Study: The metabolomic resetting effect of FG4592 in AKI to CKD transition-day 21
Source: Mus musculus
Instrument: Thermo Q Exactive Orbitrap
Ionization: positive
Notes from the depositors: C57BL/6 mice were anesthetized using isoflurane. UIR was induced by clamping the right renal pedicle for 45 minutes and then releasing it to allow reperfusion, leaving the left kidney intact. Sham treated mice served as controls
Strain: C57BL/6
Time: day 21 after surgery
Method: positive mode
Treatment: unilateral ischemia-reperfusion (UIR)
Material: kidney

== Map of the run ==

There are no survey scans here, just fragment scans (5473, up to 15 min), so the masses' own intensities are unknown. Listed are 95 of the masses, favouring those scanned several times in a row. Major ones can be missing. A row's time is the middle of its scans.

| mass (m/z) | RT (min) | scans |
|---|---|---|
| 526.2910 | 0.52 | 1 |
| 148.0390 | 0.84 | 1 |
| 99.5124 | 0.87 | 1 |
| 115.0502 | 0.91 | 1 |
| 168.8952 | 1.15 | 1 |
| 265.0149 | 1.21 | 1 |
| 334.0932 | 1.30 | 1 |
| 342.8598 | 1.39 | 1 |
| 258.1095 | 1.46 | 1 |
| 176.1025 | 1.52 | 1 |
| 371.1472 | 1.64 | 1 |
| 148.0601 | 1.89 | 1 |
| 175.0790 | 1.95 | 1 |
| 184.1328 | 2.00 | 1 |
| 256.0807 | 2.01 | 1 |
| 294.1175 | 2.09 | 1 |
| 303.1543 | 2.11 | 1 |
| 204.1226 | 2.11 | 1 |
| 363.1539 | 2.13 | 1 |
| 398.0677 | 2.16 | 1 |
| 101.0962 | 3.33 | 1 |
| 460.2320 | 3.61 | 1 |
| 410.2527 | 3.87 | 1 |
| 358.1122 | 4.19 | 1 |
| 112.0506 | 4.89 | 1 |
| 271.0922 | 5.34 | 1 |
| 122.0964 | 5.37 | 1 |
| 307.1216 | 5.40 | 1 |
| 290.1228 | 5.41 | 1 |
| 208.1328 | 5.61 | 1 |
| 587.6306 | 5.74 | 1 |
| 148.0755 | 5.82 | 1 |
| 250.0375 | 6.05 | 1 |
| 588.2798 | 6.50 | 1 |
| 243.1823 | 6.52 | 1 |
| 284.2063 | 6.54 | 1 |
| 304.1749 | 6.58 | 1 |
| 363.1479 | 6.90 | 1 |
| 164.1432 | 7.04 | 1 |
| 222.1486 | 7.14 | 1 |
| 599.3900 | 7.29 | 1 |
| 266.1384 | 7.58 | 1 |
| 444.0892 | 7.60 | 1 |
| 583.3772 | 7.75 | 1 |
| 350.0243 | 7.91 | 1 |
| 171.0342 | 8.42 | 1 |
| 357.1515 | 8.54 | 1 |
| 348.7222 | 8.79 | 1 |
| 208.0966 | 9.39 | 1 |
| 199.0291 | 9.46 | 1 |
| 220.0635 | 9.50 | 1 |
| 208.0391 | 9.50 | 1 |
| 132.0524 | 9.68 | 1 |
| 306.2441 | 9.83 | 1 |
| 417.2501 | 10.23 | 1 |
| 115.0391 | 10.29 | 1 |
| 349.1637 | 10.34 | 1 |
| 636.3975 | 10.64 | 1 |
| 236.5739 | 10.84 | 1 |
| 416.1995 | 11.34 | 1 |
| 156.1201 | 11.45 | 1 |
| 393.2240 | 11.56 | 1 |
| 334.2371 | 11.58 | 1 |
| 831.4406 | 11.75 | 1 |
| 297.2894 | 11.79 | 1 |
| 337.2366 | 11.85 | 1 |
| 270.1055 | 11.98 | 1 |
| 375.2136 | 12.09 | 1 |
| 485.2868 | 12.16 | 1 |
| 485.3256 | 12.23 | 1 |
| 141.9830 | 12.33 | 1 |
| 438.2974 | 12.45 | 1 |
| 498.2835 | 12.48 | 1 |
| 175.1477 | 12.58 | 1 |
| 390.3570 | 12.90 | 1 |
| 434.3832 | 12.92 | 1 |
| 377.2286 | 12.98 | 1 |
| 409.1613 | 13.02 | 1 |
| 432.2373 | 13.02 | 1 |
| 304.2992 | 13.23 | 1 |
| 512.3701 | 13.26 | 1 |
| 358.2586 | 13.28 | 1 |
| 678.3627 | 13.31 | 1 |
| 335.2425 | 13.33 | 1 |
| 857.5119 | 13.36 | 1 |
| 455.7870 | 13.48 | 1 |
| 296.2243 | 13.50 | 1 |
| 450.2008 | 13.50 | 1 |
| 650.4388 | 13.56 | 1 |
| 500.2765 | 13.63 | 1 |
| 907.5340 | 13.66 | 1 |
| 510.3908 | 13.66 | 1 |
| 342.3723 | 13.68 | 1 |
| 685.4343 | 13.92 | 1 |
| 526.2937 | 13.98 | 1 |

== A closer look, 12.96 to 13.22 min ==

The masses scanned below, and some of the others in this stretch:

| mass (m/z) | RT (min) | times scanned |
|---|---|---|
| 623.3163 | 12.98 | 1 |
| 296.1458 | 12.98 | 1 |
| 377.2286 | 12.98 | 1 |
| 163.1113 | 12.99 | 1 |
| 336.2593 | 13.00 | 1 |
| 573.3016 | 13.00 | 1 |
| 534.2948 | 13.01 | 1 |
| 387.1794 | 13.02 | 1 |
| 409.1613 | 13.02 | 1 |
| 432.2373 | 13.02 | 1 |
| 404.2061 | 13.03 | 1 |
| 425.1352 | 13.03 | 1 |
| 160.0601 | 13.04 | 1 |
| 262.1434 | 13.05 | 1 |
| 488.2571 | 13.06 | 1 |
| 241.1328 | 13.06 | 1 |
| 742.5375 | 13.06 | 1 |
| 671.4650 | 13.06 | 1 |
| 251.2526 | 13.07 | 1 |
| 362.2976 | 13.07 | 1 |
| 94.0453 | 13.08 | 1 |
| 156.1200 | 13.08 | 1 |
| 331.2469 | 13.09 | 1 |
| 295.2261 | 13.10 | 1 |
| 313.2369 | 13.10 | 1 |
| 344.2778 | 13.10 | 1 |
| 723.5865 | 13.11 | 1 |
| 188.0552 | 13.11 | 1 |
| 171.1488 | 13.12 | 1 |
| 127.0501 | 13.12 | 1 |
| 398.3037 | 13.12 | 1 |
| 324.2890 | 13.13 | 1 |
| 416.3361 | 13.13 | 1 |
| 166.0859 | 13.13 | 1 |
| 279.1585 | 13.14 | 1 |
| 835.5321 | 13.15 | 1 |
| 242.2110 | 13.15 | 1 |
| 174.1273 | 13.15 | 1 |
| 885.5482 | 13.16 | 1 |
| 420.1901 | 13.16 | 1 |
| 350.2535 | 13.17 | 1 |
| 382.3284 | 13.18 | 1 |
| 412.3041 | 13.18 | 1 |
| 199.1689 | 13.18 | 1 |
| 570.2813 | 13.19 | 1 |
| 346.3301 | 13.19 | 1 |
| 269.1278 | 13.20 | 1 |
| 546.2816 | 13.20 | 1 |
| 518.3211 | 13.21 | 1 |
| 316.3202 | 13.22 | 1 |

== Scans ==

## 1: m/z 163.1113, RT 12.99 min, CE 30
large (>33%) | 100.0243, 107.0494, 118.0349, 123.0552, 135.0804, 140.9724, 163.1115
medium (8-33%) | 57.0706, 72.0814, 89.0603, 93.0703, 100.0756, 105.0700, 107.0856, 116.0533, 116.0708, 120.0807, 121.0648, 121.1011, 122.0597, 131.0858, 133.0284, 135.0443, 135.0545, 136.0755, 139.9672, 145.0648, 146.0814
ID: Mass differences fit C2H4 to 135.0804, C4H8 to 107.0494. Fragments with one fitting formula: 135.0804 C9H11O+, 131.0858 C10H11+, 121.1011 C9H13+, 121.0648 C8H9O+, 120.0807 C8H10N+, 107.0856 C8H11+, 107.0494 C7H7O+, 105.0700 C8H9+, 93.0703 C7H9+. Commonly read as 120.0807 (phenylalanine immonium), though other structures fit. The spectrum may be mixed.

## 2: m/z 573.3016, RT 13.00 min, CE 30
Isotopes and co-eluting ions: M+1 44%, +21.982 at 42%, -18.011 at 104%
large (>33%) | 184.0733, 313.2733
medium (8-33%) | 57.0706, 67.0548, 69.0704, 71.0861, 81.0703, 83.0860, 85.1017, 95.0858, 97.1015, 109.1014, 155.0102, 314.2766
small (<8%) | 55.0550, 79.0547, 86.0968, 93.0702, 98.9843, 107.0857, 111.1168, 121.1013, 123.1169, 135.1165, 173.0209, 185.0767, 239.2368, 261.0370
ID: Tentative formulas, best first: C25H50O12P+ 0.76. If right, neutral C25H49O12P, [M+H]+. Assuming C25H50O12P+: peaks explained: 313.2733 C19H37O3+, 239.2368 C16H31O+, 155.0102 C3H8O5P+, 135.1165 C10H15+, 123.1169 C9H15+, 121.1013 C9H13+, 109.1014 C8H13+, 107.0857 C8H11+, 98.9843 H4O4P+, 97.1015 C7H13+, 95.0858 C7H11+, 93.0702 C7H9+, 85.1017 C6H13+, 83.0860 C6H11+, 81.0703 C6H9+, 79.0547 C6H7+, 71.0861 C5H11+, 69.0704 C5H9+, 67.0548 C5H7+, 57.0706 C4H9+, 55.0550 C4H7+.

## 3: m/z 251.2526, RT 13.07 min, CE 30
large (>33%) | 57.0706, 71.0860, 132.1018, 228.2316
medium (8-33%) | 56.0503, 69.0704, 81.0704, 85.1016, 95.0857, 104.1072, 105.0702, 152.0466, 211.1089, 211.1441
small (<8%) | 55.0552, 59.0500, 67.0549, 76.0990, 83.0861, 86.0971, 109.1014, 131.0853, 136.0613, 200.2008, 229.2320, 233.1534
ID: No confident match or formula.

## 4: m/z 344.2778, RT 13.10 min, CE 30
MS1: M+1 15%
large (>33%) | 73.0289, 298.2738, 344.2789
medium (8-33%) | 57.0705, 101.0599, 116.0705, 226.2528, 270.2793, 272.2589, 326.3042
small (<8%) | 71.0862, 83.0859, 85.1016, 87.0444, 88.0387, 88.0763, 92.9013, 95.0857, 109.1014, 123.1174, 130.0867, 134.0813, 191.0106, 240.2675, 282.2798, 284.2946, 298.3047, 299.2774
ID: Tentative composition C19H38NO4+. Likely class: Carboxylic acids and derivatives.
Peaks:
344.2789 C19H38NO4+ (precursor)
298.2738 C18H36NO2+ (CH2O2 lost)
282.2798 C18H36NO+ (CH2O3 lost)
272.2589 C16H34NO2+ (C3H4O2 lost)
270.2793 C17H36NO+ (C2H2O3 lost)
226.2528 C15H32N+
134.0813 C5H12NO3+
116.0705 C5H10NO2+
101.0599 C5H9O2+
95.0857 C7H11+
88.0763 C4H10NO+
73.0289 C3H5O2+
71.0862 C5H11+
57.0705 C4H9+

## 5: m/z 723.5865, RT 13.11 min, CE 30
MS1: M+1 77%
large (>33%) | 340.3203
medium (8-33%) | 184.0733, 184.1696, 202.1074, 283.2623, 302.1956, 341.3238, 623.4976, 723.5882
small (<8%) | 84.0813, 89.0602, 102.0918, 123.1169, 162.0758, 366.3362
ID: Tentative composition C42H79N2O7+.

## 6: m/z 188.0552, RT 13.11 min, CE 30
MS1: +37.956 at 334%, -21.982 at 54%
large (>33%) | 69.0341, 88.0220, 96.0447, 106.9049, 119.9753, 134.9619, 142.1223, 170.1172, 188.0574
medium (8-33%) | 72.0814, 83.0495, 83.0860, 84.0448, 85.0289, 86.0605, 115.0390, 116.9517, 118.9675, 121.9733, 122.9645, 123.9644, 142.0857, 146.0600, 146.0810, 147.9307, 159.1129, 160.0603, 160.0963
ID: Tentative composition C7H10NO5+. This spectrum alone may not be enough to confirm it. Much of the strong signal is not assigned to this ion.

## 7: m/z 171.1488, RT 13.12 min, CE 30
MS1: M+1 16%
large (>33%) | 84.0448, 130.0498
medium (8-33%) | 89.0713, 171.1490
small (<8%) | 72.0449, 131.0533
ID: Tentative composition C9H19N2O+. Much of the strong signal is not assigned to this ion.

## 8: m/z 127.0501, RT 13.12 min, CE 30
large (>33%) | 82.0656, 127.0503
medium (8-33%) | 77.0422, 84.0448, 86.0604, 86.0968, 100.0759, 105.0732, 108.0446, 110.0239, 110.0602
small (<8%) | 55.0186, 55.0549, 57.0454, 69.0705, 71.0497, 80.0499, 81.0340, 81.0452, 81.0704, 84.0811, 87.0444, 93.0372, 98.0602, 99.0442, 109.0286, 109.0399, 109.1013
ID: Likely formula C5H6N2O2 ([M+H]+, ion C5H7N2O2+).

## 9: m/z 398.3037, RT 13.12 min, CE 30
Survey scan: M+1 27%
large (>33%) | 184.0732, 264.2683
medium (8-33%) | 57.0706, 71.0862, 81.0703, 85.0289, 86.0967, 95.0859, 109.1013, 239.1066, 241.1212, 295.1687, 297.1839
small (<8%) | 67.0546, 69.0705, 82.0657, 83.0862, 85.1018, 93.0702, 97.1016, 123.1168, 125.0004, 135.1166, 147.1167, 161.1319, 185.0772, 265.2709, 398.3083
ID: Fragments with one fitting formula: 147.1167 C11H15+, 123.1168 C9H15+, 109.1013 C8H13+, 95.0859 C7H11+, 86.0967 C5H12N+, 85.1018 C6H13+, 85.0289 C4H5O2+, 83.0862 C6H11+, 81.0703 C6H9+, 71.0862 C5H11+, 69.0705 C5H9+.

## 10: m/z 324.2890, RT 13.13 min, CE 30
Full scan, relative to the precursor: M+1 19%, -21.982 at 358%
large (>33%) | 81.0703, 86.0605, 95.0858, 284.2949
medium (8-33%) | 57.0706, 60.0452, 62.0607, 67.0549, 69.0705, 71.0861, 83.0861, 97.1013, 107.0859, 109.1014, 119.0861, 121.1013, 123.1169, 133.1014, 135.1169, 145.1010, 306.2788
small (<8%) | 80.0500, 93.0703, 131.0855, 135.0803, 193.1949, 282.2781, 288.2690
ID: A weak lead: SPB 20:3;O2, C20H37NO2, [M+H]+.
Peaks:
306.2788 C20H36NO+ (H2O lost)
288.2690 C20H34N+ (2 H2O lost)
193.1949 C14H25+
145.1010 C11H13+
135.1169 C10H15+
135.0803 C9H11O+
133.1014 C10H13+
131.0855 C10H11+
123.1169 C9H15+
121.1013 C9H13+
119.0861 C9H11+
109.1014 C8H13+
107.0859 C8H11+
97.1013 C7H13+
95.0858 C7H11+
93.0703 C7H9+
86.0605 C4H8NO+
83.0861 C6H11+
81.0703 C6H9+
80.0500 C5H6N+
71.0861 C5H11+
69.0705 C5H9+
67.0549 C5H7+
62.0607 C2H8NO+
60.0452 C2H6NO+
57.0706 C4H9+

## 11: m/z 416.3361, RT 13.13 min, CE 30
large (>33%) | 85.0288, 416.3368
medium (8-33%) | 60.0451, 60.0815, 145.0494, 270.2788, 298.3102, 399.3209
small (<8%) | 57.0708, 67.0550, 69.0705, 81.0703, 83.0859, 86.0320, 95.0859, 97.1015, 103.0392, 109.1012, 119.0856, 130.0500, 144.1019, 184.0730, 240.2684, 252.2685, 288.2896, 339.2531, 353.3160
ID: [M+H]+ of CAR 16:0;O, C23H45NO5 (rule-based lipid annotation). The places of the oxygens and of any double bond are not determined.
Peaks:
416.3368 C23H46NO5+ (precursor)
298.3102 C19H40NO+
288.2896 C17H38NO2+
270.2788 C17H36NO+
252.2685 C17H34N+
145.0494 C6H9O4+
144.1019 C7H14NO2+
103.0392 C4H7O3+
95.0859 C7H11+
85.0288 C4H5O2+
60.0815 C3H10N+
60.0451 C2H6NO+

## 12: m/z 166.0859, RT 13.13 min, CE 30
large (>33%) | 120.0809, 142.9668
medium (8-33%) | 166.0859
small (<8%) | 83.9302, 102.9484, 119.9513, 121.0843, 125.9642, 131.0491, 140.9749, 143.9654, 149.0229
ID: Likely Phenylalanine, NC(Cc1ccccc1)C(=O)O (C9H11NO2, [M+H]+). A better scan would help confirm this. The spectrum may be mixed.
Peaks:
166.0859 C9H12NO2+ (precursor)
120.0809 C8H10N+ phenylalanine immonium
Possible structures for C9H11NO2 [M+H]+ (probability):
Phenylalanine, NC(Cc1ccccc1)C(=O)O 0.76
not listed 0.24

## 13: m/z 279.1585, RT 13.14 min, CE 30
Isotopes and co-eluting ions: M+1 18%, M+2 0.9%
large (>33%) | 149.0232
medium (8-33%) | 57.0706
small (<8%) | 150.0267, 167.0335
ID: [M+H]+ of C16H22O4; a weak lead is Dibutyl phthalate, CCCCOC(=O)c1ccccc1C(=O)OCCCC or something close to it. Likely class: Benzene and substituted derivatives.
Peaks:
149.0232 C8H5O3+
57.0706 C4H9+

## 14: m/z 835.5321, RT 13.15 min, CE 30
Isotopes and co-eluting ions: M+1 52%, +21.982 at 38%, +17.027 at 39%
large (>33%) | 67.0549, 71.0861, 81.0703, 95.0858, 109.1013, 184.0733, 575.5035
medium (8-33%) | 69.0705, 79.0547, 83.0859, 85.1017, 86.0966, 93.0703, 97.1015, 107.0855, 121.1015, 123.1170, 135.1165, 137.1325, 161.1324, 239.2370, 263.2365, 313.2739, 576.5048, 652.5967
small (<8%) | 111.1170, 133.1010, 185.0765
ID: Fragments with one fitting formula: 161.1324 C12H17+, 137.1325 C10H17+, 135.1165 C10H15+, 133.1010 C10H13+, 123.1170 C9H15+, 121.1015 C9H13+, 111.1170 C8H15+, 109.1013 C8H13+, 107.0855 C8H11+, 97.1015 C7H13+, 95.0858 C7H11+, 93.0703 C7H9+, 86.0966 C5H12N+, 85.1017 C6H13+, 83.0859 C6H11+, 81.0703 C6H9+, 79.0547 C6H7+, 71.0861 C5H11+, 69.0705 C5H9+, 67.0549 C5H7+.

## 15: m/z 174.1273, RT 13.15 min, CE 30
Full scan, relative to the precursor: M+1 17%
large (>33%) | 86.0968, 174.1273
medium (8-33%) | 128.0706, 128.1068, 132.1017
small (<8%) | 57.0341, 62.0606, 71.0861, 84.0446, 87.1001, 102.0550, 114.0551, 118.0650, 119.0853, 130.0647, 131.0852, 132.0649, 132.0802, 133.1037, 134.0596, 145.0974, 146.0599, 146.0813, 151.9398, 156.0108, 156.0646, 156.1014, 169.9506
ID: Tentative composition C12H16N+.
Peaks:
174.1273 C12H16N+ (precursor)
132.0802 C9H10N+ (C3H6 lost)
131.0852 C10H11+ (C2H5N lost)
86.0968 C5H12N+ (C7H4 lost)
Possible structures for C12H15N [M+H]+ (probability):
3-(2-methylpropyl)-1H-indole, CC(C)Cc1c[nH]c2ccccc12 0.13
3-butyl-1H-indole, CCCCc1c[nH]c2ccccc12 0.06
not listed 0.81

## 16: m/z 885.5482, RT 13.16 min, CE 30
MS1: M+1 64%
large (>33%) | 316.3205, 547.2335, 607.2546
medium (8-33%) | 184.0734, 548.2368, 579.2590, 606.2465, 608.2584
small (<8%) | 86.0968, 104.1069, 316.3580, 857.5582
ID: [M+H]+ of C55H72N4O6; a weak lead is Pheophytin-b, C=Cc1c(C)c2cc3nc(c4c5[nH]c(cc6nc(cc1[nH]2)C(C=O)=C6CC)c(C)c5C(=O)C4C(=O)OC)C(CCC(=O)OCC=C(C)CCCC(C)CCCC(C)CCCC(C)C)C3C or something close to it. Likely class: Tetrapyrroles and derivatives.
Peaks:
857.5582 C54H73N4O5+ (CO lost)
607.2546 C35H35N4O6+
606.2465 C35H34N4O6+•
547.2335 C33H31N4O4+

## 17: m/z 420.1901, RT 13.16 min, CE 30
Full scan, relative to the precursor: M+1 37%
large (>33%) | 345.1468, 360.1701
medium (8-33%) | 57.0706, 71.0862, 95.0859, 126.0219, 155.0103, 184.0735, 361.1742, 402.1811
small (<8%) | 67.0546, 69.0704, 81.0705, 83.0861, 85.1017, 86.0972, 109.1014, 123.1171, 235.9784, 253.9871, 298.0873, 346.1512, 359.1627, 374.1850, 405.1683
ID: Likely formula C24H25N3O4 ([M+H]+, ion C24H26N3O4+). A better scan would help confirm this.
Peaks:
402.1811 C24H24N3O3+ (H2O lost)
360.1701 C22H22N3O2+ (C2H4O2 lost)
345.1468 C21H19N3O2+•
95.0859 C7H11+
86.0972 C5H12N+
81.0705 C6H9+
71.0862 C5H11+
57.0706 C4H9+

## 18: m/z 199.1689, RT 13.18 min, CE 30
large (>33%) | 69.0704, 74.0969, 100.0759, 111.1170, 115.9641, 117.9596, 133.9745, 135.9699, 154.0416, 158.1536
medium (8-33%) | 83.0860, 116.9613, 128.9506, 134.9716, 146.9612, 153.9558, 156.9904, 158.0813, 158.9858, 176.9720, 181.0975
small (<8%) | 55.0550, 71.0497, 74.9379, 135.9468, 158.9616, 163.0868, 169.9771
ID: Likely formula C12H22O2 ([M+H]+, ion C12H23O2+). Much of the strong signal is not assigned to this ion. The spectrum may be mixed.

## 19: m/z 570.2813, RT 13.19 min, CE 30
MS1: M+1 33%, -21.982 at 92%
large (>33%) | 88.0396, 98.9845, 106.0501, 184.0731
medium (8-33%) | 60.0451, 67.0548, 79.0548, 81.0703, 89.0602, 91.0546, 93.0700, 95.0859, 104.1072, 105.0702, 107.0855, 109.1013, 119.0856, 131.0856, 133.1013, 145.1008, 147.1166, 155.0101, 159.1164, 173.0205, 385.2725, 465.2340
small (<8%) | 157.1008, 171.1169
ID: A weak lead: LPS 22:6, C28H44NO9P, [M+H]+.
Peaks:
184.0731 C5H15NO4P+
173.0205 C3H10O6P+
171.1169 C13H15+
159.1164 C12H15+
157.1008 C12H13+
155.0101 C3H8O5P+
147.1166 C11H15+
145.1008 C11H13+
133.1013 C10H13+
131.0856 C10H11+
119.0856 C9H11+
109.1013 C8H13+
107.0855 C8H11+
106.0501 C3H8NO3+
105.0702 C8H9+
104.1072 C5H14NO+
98.9845 H4O4P+
95.0859 C7H11+
93.0700 C7H9+
91.0546 C7H7+
89.0602 C4H9O2+
88.0396 C3H6NO2+
81.0703 C6H9+
79.0548 C6H7+
67.0548 C5H7+
60.0451 C2H6NO+

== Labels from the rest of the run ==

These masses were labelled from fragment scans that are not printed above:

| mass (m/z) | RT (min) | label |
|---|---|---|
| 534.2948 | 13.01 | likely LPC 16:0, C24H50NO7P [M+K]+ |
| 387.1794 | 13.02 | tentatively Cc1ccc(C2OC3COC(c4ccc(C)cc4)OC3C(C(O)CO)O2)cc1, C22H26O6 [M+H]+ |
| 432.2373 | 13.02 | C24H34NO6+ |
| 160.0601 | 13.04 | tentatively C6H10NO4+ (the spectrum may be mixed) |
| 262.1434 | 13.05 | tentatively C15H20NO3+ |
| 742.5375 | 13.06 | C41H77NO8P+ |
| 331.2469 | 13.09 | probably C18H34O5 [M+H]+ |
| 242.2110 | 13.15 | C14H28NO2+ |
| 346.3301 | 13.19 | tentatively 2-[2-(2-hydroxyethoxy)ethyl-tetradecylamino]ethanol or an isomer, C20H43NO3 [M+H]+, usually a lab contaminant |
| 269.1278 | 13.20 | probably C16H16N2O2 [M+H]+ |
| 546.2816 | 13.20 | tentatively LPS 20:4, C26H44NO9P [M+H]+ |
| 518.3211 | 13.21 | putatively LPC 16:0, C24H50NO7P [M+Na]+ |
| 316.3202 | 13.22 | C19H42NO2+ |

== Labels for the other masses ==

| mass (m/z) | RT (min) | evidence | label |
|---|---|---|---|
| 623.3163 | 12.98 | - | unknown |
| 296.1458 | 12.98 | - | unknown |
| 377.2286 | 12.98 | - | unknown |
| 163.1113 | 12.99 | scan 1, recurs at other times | unknown (perhaps background, or a peak's tail) |
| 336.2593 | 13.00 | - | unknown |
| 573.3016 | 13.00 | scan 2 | unknown |
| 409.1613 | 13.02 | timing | probably [M+Na]+ of the molecule that gives 387.1794 (C22H26O6) |
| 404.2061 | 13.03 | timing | probably [M+NH4]+ of the molecule that gives 387.1794 (C22H26O6) |
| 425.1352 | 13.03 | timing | probably [M+K]+ of the molecule that gives 387.1794 (C22H26O6) |
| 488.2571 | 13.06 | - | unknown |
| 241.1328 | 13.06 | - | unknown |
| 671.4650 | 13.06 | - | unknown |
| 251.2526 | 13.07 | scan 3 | unknown |
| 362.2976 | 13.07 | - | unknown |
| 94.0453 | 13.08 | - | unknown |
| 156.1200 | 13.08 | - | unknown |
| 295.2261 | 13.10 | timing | probably [M+H-2H2O]+ of the molecule that gives 331.2469 (C18H34O5) |
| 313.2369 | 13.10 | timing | probably [M+H-H2O]+ of the molecule that gives 331.2469 (C18H34O5) |
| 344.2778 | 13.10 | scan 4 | tentatively C19H38NO4+ |
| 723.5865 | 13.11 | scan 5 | tentatively C42H79N2O7+ |
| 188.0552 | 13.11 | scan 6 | tentatively C7H10NO5+ (the spectrum may be mixed) |
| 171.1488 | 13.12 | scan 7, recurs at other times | tentatively C9H19N2O+ (the spectrum may be mixed) (perhaps background, or a peak's tail) |
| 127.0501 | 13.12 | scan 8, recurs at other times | probably C5H6N2O2 [M+H]+ (perhaps background, or a peak's tail) |
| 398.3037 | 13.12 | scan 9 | unknown |
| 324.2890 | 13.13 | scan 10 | tentatively SPB 20:3;O2, C20H37NO2 [M+H]+ |
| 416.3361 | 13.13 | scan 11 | CAR 16:0;O, C23H45NO5 [M+H]+ |
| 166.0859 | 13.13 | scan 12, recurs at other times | likely Phenylalanine, C9H11NO2 [M+H]+ (the spectrum may be mixed) (perhaps background, or a peak's tail) |
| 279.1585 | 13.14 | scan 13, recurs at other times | tentatively Dibutyl phthalate or an isomer, C16H22O4 [M+H]+, usually a lab contaminant (perhaps background, or a peak's tail) |
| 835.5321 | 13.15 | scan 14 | unknown |
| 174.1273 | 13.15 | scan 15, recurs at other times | tentatively C12H16N+ (perhaps background, or a peak's tail) |
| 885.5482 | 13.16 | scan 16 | tentatively Pheophytin-b or an isomer, C55H72N4O6 [M+H]+ |
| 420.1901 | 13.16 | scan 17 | probably C24H25N3O4 [M+H]+ |
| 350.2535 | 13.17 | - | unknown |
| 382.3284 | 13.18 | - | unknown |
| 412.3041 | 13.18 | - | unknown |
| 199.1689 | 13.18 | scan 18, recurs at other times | probably C12H22O2 [M+H]+ (the spectrum may be mixed) (perhaps background, or a peak's tail) |
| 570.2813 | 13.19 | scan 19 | tentatively LPS 22:6, C28H44NO9P [M+H]+ |

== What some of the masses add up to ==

- At 13.02 min, 4 masses probably come from one molecule, tentatively Cc1ccc(C2OC3COC(c4ccc(C)cc4)OC3C(C(O)CO)O2)cc1 (C22H26O6): 387.1794 [M+H]+, 409.1613 [M+Na]+, 404.2061 [M+NH4]+ and 425.1352 [M+K]+.
- At 13.09 min, 3 masses probably come from one molecule, C18H34O5: 331.2469 [M+H]+, 313.2369 [M+H-H2O]+ and 295.2261 [M+H-2H2O]+.